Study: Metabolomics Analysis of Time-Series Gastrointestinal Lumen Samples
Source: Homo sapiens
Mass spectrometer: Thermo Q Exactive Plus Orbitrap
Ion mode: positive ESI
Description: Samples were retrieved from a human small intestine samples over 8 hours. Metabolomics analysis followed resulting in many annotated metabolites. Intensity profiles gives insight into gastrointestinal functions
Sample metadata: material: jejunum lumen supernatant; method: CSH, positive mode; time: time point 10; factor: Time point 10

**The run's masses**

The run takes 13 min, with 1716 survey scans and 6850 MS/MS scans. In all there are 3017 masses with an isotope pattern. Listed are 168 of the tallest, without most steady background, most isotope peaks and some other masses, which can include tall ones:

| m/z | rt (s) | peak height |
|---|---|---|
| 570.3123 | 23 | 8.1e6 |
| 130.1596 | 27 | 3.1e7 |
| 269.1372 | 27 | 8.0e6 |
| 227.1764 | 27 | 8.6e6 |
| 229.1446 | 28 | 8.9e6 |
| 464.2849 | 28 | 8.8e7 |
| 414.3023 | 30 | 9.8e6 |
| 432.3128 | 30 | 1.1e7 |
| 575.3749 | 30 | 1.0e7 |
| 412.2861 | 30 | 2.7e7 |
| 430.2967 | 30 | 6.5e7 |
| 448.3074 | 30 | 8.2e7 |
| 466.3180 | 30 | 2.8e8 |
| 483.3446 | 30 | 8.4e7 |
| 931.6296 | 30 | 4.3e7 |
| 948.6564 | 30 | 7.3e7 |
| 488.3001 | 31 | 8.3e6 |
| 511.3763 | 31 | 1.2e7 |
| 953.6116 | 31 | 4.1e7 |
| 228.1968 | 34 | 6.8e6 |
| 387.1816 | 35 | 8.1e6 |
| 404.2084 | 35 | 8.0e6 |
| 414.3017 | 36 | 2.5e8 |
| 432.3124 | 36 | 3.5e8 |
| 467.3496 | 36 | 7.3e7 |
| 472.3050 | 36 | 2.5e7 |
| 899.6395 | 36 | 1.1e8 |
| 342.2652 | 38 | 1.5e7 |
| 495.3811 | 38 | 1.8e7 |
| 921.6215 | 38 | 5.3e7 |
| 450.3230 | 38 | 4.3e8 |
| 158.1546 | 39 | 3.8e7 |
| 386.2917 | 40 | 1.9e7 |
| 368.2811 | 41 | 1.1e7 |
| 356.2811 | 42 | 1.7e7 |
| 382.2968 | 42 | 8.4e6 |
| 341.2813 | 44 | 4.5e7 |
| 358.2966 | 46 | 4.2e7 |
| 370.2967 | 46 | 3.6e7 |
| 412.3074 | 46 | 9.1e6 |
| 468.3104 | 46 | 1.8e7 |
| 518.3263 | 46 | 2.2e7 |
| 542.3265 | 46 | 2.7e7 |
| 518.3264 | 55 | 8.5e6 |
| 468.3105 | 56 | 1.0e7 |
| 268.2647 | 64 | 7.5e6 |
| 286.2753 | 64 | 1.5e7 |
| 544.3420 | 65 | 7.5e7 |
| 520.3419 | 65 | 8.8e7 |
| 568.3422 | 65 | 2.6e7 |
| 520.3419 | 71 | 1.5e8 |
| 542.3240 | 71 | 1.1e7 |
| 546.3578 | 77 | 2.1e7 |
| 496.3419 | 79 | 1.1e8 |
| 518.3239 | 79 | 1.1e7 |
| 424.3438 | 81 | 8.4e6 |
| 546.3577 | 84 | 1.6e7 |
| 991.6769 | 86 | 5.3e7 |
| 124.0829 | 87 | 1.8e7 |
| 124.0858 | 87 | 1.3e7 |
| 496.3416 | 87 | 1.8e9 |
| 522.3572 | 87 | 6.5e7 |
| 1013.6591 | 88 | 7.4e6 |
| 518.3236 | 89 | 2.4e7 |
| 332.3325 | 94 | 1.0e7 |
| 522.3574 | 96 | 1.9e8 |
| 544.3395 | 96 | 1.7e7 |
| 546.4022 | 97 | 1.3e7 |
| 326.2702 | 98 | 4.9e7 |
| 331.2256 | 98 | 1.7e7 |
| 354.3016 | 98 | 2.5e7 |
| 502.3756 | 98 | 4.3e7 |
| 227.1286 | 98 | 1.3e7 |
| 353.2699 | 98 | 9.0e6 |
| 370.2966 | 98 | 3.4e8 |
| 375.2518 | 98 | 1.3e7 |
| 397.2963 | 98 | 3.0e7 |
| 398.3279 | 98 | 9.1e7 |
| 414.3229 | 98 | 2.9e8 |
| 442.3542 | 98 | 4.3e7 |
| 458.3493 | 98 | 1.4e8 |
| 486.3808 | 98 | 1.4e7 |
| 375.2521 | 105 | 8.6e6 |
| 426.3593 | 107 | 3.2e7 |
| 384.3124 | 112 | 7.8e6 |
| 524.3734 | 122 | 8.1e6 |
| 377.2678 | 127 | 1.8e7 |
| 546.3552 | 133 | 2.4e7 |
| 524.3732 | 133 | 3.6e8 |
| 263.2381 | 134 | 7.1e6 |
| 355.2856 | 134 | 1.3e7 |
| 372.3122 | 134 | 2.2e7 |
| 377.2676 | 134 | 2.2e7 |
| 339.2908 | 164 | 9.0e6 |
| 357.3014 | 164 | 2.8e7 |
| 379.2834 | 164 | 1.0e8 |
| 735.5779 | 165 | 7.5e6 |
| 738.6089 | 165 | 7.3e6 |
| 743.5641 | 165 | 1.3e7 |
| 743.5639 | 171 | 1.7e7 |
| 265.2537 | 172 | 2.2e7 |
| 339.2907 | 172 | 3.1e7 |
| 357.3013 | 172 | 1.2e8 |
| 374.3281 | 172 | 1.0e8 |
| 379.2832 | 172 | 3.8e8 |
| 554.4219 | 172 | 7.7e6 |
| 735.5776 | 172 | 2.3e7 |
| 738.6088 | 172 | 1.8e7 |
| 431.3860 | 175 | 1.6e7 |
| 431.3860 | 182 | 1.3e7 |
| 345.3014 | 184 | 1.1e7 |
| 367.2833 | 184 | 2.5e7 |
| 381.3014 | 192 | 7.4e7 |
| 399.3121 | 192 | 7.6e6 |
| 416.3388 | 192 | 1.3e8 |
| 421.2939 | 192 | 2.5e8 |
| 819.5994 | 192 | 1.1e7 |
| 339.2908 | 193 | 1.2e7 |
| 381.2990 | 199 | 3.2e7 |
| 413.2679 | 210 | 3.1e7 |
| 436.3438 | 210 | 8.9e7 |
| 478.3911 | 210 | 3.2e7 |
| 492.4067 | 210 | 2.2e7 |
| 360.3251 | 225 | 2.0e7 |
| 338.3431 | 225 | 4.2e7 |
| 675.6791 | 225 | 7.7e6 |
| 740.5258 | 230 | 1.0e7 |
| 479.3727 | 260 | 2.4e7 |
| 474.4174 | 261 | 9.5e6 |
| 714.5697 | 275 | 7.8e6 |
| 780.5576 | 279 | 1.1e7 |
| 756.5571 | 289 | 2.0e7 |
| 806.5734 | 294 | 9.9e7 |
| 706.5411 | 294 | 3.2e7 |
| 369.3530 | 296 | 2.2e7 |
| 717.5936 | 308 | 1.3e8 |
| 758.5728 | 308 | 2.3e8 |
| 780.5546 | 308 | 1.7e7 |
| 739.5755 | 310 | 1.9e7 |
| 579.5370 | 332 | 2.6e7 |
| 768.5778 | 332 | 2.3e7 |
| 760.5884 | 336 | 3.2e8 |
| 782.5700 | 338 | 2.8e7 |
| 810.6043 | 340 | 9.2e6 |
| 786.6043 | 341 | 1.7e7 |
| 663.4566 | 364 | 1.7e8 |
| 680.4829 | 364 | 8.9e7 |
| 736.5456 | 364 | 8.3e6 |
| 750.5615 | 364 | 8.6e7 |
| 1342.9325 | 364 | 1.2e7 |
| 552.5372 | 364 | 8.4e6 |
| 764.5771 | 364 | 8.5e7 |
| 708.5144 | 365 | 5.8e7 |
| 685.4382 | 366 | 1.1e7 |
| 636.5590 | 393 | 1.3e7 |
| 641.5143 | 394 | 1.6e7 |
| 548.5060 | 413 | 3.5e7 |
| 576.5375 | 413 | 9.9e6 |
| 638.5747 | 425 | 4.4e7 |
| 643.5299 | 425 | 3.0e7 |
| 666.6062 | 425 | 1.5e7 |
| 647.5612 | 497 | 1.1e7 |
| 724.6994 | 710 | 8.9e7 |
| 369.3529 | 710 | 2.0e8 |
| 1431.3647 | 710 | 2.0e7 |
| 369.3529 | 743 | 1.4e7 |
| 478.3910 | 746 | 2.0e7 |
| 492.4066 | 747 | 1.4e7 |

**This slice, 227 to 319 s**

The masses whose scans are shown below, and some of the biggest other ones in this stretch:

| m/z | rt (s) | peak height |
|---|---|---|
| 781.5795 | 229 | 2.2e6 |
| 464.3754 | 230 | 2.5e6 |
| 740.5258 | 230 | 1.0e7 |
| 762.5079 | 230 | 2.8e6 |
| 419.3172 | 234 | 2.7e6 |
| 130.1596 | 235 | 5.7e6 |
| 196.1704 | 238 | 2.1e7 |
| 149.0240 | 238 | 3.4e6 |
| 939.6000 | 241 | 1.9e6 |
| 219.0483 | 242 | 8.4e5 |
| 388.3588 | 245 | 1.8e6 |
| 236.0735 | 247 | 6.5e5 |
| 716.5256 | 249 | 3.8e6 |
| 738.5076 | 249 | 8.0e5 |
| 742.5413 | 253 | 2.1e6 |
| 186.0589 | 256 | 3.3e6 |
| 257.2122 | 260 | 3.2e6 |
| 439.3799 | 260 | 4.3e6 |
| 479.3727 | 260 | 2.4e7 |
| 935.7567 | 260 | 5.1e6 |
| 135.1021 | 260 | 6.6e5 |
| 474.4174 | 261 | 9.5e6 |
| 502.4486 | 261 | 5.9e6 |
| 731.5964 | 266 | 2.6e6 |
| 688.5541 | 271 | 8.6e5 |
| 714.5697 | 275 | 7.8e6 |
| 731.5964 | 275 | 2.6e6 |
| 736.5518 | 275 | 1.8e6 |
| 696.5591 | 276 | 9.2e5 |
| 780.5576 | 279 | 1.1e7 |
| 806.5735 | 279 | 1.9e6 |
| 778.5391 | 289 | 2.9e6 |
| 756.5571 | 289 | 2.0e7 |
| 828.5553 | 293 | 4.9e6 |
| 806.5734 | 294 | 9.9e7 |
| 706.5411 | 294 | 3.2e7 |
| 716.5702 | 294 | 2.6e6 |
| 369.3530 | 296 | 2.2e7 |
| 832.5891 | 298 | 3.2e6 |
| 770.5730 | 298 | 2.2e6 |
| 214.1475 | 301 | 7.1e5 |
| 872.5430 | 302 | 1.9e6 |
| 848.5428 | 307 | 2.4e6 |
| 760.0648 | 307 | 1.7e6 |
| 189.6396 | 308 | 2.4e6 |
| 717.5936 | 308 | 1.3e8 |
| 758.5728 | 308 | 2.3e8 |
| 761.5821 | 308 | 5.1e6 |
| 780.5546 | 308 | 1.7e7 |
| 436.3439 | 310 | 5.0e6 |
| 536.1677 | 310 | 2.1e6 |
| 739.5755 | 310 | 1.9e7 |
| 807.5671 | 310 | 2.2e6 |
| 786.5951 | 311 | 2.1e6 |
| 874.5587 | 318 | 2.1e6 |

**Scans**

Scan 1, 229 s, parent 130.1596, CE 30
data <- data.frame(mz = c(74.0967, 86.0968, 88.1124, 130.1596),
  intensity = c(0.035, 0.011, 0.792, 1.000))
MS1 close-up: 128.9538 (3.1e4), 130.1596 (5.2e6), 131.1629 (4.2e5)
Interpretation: Ion formula C8H20N+; adduct and structure open. Confidence 1.00.
Peak formulas, by exact mass:
  74.0967 C4H12N+ (C4H8 lost)
  88.1124 C5H14N+ (C3H6 lost)
  130.1596 C8H20N+ precursor

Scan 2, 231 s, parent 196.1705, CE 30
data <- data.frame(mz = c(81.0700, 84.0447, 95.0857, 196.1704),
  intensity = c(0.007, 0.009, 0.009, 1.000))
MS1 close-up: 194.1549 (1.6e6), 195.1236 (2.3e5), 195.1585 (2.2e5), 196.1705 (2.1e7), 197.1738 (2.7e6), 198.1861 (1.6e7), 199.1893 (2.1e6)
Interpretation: Ion formula C12H22NO+; adduct and structure open. Confidence 1.00.
Peak formulas, by exact mass:
  81.0700 C6H9+
  84.0447 C4H6NO+
  95.0857 C7H11+
  196.1704 C12H22NO+ precursor

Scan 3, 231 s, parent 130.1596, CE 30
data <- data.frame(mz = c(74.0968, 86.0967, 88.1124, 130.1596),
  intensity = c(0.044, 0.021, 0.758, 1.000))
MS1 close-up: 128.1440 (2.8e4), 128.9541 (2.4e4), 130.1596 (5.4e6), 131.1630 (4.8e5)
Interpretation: Ion formula C8H20N+; adduct and structure open. Confidence 1.00. Class: Organonitrogen compounds.
Peak formulas, by exact mass:
  74.0968 C4H12N+ (C4H8 lost)
  88.1124 C5H14N+ (C3H6 lost)
  130.1596 C8H20N+ precursor

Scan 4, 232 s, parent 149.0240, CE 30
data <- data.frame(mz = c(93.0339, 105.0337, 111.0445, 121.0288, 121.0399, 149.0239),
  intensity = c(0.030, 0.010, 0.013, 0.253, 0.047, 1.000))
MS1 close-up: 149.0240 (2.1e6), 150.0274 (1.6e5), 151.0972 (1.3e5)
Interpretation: Ion formula C8H5O3+; adduct and structure open. Possibly formed in the source. Confidence 1.00.
Peak formulas, by exact mass:
  93.0339 C6H5O+ (C2O2 lost)
  121.0288 C7H5O2+ (CO lost)
  149.0239 C8H5O3+ precursor

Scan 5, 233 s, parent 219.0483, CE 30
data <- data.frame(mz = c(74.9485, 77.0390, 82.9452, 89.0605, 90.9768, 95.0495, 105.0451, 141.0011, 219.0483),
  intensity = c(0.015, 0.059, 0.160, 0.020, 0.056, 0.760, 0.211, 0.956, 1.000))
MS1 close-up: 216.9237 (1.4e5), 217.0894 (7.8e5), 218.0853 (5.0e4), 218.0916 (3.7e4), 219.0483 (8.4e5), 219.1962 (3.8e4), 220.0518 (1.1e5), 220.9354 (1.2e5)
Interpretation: Ion formula C12H11O2S+; adduct and structure open. Confidence 1.00.
Peak formulas, by exact mass:
  77.0390 C6H5+
  95.0495 C6H7O+
  141.0011 C6H5O2S+ (C6H6 lost)
  219.0483 C12H11O2S+ precursor

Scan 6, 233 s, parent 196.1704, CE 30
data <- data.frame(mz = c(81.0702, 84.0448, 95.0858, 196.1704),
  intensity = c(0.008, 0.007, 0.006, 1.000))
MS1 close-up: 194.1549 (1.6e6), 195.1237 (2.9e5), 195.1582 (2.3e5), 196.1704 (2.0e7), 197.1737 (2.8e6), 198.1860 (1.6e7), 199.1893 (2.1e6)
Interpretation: Ion formula C12H22NO+; adduct and structure open. Confidence 1.00.
Peak formulas, by exact mass:
  81.0702 C6H9+
  84.0448 C4H6NO+
  95.0858 C7H11+
  196.1704 C12H22NO+ precursor

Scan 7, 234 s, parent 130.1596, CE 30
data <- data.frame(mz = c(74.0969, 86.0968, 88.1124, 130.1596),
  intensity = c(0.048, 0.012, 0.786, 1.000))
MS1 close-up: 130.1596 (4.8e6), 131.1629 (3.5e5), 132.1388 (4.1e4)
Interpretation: Ion formula C8H20N+; adduct and structure open. Confidence 1.00.
Peak formulas, by exact mass:
  74.0969 C4H12N+ (C4H8 lost)
  88.1124 C5H14N+ (C3H6 lost)
  130.1596 C8H20N+ precursor

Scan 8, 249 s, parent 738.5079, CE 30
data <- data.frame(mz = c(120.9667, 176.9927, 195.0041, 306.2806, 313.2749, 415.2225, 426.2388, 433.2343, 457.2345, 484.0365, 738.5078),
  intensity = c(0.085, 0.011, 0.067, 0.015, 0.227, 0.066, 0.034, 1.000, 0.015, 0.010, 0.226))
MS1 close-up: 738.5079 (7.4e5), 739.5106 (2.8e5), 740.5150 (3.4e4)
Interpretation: Likely LNAPE 16:0/N-18:2, CCCCCC=CCC=CCCCCCCCC(=O)NCCOP(=O)(O)OCC(O)COC(=O)CCCCCCCCCCCCCCC or a close isomer (C39H74NO8P, [M+Na]+). Confidence 0.76.
Peak formulas, by exact mass:
  195.0041 C3H9NaO6P+
  313.2749 C19H37O3+
  415.2225 C19H37NaO6P+
  433.2343 C19H39NaO7P+
  738.5078 C39H74NNaO8P+ precursor

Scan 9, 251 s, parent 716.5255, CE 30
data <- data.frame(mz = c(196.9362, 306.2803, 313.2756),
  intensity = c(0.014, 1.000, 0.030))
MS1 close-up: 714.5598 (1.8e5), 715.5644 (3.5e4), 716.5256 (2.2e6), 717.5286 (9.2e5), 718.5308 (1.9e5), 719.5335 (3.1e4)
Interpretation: Elutes with scan 8, and together they fit one molecule, C39H74NO8P, as [M+Na]+ there and [M+H]+ here. The ion is then C39H75NO8P+.
Peak formulas, by exact mass:
  306.2803 C20H36NO+
Candidates for C39H74NO8P [M+H]+, with the chance of each:
  LNAPE 16:0/N-18:2, CCCCCC=CCC=CCCCCCCCC(=O)NCCOP(=O)(O)OCC(O)COC(=O)CCCCCCCCCCCCCCC (0.09)
  CCCCCC=CCC=CCCCCCCCC(=O)NCCOP(=O)(O)OCC(COCCCCCCCCCCCCCC)OC(C)=O (0.04)
  CCCCCC=CCC=CCCCCCCCC(=O)NCCOP(=O)(O)OCC(COCCCCCCCCCCC(C)C)OC(=O)CC (0.03)
  something else (0.84)

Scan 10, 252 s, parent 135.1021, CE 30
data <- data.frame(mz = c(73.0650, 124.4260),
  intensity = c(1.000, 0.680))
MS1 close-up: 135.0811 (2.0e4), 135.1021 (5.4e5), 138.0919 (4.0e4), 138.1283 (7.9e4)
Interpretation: C6H15O3+; most likely C6H14O3 as [M+H]+. No structure assigned. This scan alone may not settle the call. Confidence 0.77.
Peak formulas, by exact mass:
  73.0650 C4H9O+ (C2H6O2 lost)
Candidates for C6H14O3 [M+H]+, with the chance of each:
  2-(2-Ethoxyethoxy)ethanol, CCOCCOCCO (0.24)
  something else (0.76)

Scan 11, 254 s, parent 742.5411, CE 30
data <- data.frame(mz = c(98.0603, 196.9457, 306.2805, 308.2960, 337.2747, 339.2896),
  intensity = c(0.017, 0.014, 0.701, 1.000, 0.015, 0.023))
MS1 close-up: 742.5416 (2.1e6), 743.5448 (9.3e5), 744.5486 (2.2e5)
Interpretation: C41H77NO8P+; most likely C41H76NO8P as [M+H]+. No structure assigned. Confidence 0.75.
Peak formulas, by exact mass:
  306.2805 C20H36NO+
  308.2960 C20H38NO+

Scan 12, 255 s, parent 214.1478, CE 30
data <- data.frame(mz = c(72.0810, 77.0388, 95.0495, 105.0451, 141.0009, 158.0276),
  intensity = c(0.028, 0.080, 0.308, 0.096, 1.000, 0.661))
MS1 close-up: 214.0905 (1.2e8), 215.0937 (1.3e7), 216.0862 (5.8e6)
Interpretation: No confident formula. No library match. The spectrum may be mixed.

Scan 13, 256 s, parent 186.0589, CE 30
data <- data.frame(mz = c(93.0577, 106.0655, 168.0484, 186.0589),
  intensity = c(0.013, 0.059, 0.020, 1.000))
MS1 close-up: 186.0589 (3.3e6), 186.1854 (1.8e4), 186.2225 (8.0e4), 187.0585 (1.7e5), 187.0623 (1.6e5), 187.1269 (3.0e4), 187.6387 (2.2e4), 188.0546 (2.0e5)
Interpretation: Tentative composition C8H12NO2S+. The call may need more than this one scan. Confidence 0.73.
Peak formulas, by exact mass:
  93.0577 C6H7N+•
  106.0655 C7H8N+ (CH4O2S lost)
  168.0484 C8H10NOS+ (H2O lost)
  186.0589 C8H12NO2S+ precursor

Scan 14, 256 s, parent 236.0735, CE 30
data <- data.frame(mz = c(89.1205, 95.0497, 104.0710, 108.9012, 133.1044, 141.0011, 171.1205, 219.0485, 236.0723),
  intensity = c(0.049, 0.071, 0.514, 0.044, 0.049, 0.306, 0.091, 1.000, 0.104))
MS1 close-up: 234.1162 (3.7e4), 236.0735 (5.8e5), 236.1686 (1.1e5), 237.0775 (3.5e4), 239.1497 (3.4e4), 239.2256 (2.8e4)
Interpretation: Low-mass fragments fit 104.0710 C4H10NO2+, 95.0497 C6H7O+. No confident formula. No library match.

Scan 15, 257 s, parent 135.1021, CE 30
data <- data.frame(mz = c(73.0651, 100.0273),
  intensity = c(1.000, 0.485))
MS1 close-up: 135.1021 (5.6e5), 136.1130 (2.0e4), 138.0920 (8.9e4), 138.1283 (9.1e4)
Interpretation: C6H15O3+; most likely C6H14O3 as [M+H]+. No structure assigned. This scan alone may not settle the call. Confidence 0.78.
Peak formulas, by exact mass:
  73.0651 C4H9O+ (C2H6O2 lost)
Candidates for C6H14O3 [M+H]+, with the chance of each:
  2-(2-Ethoxyethoxy)ethanol, CCOCCOCCO (0.28)
  something else (0.72)

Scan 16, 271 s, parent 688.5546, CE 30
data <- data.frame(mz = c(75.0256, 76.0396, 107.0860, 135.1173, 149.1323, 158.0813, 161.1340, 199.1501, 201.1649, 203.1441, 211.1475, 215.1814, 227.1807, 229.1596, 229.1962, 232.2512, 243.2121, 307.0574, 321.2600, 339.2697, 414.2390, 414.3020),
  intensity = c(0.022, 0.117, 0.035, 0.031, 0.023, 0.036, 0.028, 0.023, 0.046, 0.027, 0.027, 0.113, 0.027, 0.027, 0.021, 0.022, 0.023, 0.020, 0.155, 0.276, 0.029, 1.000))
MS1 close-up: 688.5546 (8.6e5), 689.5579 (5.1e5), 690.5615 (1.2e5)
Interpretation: [M+H]+ of C42H73NO6; a weak lead is CCCCCCCCCCCCCCCC(=O)OC1CCC2(C)C(CCC3C2CC(O)C2(C)C(C(C)CCC(=O)NCC(=O)O)CCC32)C1 or something close to it. Confidence 0.56.
Peak formulas, by exact mass:
  76.0396 C2H6NO2+
  201.1649 C15H21+
  339.2697 C24H35O+
  414.3020 C26H40NO3+

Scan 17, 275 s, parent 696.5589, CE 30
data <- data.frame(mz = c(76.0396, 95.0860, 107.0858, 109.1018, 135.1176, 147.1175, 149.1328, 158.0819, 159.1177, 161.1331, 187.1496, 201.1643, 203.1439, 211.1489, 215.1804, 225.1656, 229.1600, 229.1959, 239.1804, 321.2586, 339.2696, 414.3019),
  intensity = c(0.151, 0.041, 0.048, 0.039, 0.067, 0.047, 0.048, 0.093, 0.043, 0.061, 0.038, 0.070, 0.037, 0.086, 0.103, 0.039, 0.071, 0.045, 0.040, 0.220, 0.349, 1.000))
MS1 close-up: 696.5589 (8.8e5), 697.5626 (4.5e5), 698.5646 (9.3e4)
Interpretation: Tentative composition C44H74NO5+. Confidence 0.81.
Peak formulas, by exact mass:
  76.0396 C2H6NO2+
  95.0860 C7H11+
  107.0858 C8H11+
  135.1176 C10H15+
  147.1175 C11H15+
  149.1328 C11H17+
  158.0819 C7H12NO3+
  159.1177 C12H15+
  161.1331 C12H17+
  201.1643 C15H21+
  211.1489 C16H19+
  215.1804 C16H23+
  229.1600 C16H21O+
  229.1959 C17H25+
  239.1804 C18H23+
  321.2586 C24H33+
  339.2696 C24H35O+
  414.3019 C26H40NO3+

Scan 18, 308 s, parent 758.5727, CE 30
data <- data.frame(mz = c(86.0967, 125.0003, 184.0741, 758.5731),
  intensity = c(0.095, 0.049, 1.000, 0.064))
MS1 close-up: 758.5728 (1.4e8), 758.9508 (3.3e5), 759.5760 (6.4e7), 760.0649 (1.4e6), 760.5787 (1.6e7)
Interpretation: C42H81NO8P+; most likely C42H80NO8P as [M+H]+. No structure assigned. Confidence 1.00.
Peak formulas, by exact mass:
  86.0967 C5H12N+
  125.0003 C2H6O4P+
  184.0741 C5H15NO4P+
  758.5731 C42H81NO8P+ precursor

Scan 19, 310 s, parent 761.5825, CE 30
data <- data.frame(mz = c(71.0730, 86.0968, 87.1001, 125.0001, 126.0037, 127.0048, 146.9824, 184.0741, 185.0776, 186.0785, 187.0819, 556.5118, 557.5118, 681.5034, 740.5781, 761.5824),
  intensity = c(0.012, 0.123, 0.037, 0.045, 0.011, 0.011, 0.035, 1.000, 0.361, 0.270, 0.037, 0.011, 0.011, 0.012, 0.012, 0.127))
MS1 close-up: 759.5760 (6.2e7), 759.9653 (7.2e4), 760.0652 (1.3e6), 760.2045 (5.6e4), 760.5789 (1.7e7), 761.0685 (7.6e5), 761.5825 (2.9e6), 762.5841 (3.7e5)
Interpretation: Tentative composition C41H82N2O8P+. Another ion of the same compound would help confirm this. Confidence 0.65.
Peak formulas, by exact mass:
  86.0968 C5H12N+
  125.0001 C2H6O4P+
  184.0741 C5H15NO4P+
  761.5824 C41H82N2O8P+ precursor

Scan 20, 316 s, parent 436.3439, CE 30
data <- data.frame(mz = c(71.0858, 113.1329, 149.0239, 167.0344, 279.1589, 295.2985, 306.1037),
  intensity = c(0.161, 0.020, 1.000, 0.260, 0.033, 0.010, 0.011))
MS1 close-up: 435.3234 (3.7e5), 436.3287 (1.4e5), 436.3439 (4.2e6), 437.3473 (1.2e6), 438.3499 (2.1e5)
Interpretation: C26H46NO4+; most likely C26H42O4 as [M+NH4]+. No structure assigned. Confidence 0.93.
Peak formulas, by exact mass:
  71.0858 C5H11+
  149.0239 C8H5O3+
  167.0344 C8H7O4+
Candidates for C26H42O4 [M+NH4]+, with the chance of each:
  Dinonyl phthalate, CCCCCCCCCOC(=O)c1ccccc1C(=O)OCCCCCCCCC (0.11)
  Octyl decyl phthalate, CCCCCCCCCCOC(=O)c1ccccc1C(=O)OCCCCCCCC (0.05)
  1-O-heptyl 2-O-undecyl benzene-1,2-dicarboxylate, CCCCCCCCCCCOC(=O)c1ccccc1C(=O)OCCCCCCC (0.04)
  bis(2-ethylheptyl) benzene-1,2-dicarboxylate, CCCCCC(CC)COC(=O)c1ccccc1C(=O)OCC(CC)CCCCC (0.03)
  something else (0.77)

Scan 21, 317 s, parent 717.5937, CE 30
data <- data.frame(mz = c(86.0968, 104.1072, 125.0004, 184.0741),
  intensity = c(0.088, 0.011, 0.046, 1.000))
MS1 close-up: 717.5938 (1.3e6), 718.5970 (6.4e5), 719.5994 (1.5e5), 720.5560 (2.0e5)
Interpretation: A weak lead: SM 35:1;O2, C40H82N2O6P, [M]+. Confidence 0.54.
Peak formulas, by exact mass:
  86.0968 C5H12N+
  125.0004 C2H6O4P+
  184.0741 C5H15NO4P+

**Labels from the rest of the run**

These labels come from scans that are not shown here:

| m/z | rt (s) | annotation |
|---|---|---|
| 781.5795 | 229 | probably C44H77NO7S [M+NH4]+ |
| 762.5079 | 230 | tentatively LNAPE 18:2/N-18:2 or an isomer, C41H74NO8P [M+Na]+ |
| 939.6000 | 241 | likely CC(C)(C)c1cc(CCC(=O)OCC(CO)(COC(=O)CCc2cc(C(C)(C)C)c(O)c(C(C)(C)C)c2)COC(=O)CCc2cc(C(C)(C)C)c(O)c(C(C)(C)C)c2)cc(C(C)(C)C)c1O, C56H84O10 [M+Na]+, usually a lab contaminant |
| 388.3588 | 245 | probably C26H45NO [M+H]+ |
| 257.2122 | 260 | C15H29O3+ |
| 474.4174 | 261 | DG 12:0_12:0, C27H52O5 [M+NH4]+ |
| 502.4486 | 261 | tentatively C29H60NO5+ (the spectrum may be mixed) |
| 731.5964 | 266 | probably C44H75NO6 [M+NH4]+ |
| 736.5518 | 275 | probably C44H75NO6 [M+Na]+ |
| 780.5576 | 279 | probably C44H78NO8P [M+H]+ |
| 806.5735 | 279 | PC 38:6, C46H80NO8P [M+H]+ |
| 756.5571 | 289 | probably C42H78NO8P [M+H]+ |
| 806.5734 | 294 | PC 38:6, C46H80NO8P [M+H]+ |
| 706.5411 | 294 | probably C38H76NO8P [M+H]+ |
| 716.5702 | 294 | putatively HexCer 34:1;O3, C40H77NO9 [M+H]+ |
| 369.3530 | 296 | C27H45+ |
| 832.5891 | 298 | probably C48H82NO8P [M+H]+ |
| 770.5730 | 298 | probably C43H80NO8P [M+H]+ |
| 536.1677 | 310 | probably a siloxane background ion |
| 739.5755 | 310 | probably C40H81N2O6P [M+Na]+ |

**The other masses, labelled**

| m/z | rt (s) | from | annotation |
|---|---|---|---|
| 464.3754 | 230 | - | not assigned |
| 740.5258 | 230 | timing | probably [M+H]+ of the molecule that gives 762.5079 (tentatively LNAPE 18:2/N-18:2 or an isomer) |
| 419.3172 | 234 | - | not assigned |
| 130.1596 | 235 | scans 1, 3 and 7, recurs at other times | C8H20N+ (perhaps background, or a peak's tail) |
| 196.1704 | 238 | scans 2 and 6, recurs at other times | C12H22NO+ (perhaps background, or a peak's tail) |
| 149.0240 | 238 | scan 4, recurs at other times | C8H5O3+ (perhaps background, or a peak's tail) |
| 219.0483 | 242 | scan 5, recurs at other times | C12H11O2S+ (perhaps background, or a peak's tail) |
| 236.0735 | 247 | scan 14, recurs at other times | not assigned (perhaps background, or a peak's tail) |
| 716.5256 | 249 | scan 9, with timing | probably [M+H]+ of the molecule that gives 738.5076 (likely LNAPE 16:0/N-18:2 or an isomer) |
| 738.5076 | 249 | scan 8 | likely LNAPE 16:0/N-18:2 or an isomer, C39H74NO8P [M+Na]+ |
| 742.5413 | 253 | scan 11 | probably C41H76NO8P [M+H]+ |
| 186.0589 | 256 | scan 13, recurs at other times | tentatively C8H12NO2S+ (perhaps background, or a peak's tail) |
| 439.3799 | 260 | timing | probably [M+H-H2O]+ of the molecule that gives 474.4174 (DG 12:0_12:0) |
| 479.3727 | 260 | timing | probably [M+Na]+ of the molecule that gives 474.4174 (DG 12:0_12:0) |
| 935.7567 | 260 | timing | probably [2M+Na]+ of the molecule that gives 474.4174 (DG 12:0_12:0) |
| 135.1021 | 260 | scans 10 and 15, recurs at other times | probably C6H14O3 [M+H]+ (perhaps background, or a peak's tail) |
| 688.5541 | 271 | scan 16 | tentatively CCCCCCCCCCCCCCCC(=O)OC1CCC2(C)C(CCC3C2CC(O)C2(C)C(C(C)CCC(=O)NCC(=O)O)CCC32)C1 or an isomer, C42H73NO6 [M+H]+ |
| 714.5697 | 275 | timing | probably [M+H]+ of the molecule that gives 736.5518 (C44H75NO6) |
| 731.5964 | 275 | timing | probably [M+NH4]+ of the molecule that gives 736.5518 (C44H75NO6) |
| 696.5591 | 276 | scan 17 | tentatively C44H74NO5+ |
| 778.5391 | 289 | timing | probably [M+Na]+ of the molecule that gives 756.5571 (C42H78NO8P) |
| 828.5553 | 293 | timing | probably [M+Na]+ of the molecule that gives 806.5734 (PC 38:6) |
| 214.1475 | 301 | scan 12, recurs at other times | not assigned (perhaps background, or a peak's tail) |
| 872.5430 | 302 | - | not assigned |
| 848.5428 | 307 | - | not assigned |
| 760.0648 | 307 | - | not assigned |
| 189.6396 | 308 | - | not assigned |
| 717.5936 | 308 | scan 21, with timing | tentatively SM 35:1;O2, C40H82N2O6P [M]+, though it may just be [M+H]+ of the molecule that gives 739.5755 (C40H81N2O6P) |
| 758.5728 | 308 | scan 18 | probably C42H80NO8P [M+H]+ |
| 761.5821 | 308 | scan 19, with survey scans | probably an isotope peak of 758.5728, and not the ion that its scan alone suggests |
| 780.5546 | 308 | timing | probably [M+Na]+ of the molecule that gives 758.5728 (C42H80NO8P) |
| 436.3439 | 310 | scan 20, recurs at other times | probably C26H42O4 [M+NH4]+ (perhaps background, or a peak's tail) |
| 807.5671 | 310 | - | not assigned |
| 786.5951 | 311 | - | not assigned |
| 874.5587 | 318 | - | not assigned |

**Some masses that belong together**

- At 230 s, 2 masses probably come from one molecule, tentatively LNAPE 18:2/N-18:2 or an isomer (C41H74NO8P): 762.5079 [M+Na]+ and 740.5258 [M+H]+.
- At 249 s, 2 masses probably come from one molecule, likely LNAPE 16:0/N-18:2 or an isomer (C39H74NO8P): 738.5076 [M+Na]+ and 716.5256 [M+H]+.
- At 261 s, 4 masses probably come from one molecule, DG 12:0_12:0 (C27H52O5): 474.4174 [M+NH4]+, 479.3727 [M+Na]+, 439.3799 [M+H-H2O]+ and 935.7567 [2M+Na]+.
- At 275 s, 3 masses probably come from one molecule, C44H75NO6: 736.5518 [M+Na]+, 714.5697 [M+H]+ and 731.5964 [M+NH4]+.
- At 289 s, 2 masses probably come from one molecule, C42H78NO8P: 756.5571 [M+H]+ and 778.5391 [M+Na]+.
- At 294 s, 2 masses probably come from one molecule, PC 38:6 (C46H80NO8P): 806.5734 [M+H]+ and 828.5553 [M+Na]+.
- At 308 s, 2 masses probably come from one molecule, C42H80NO8P: 758.5728 [M+H]+ and 780.5546 [M+Na]+.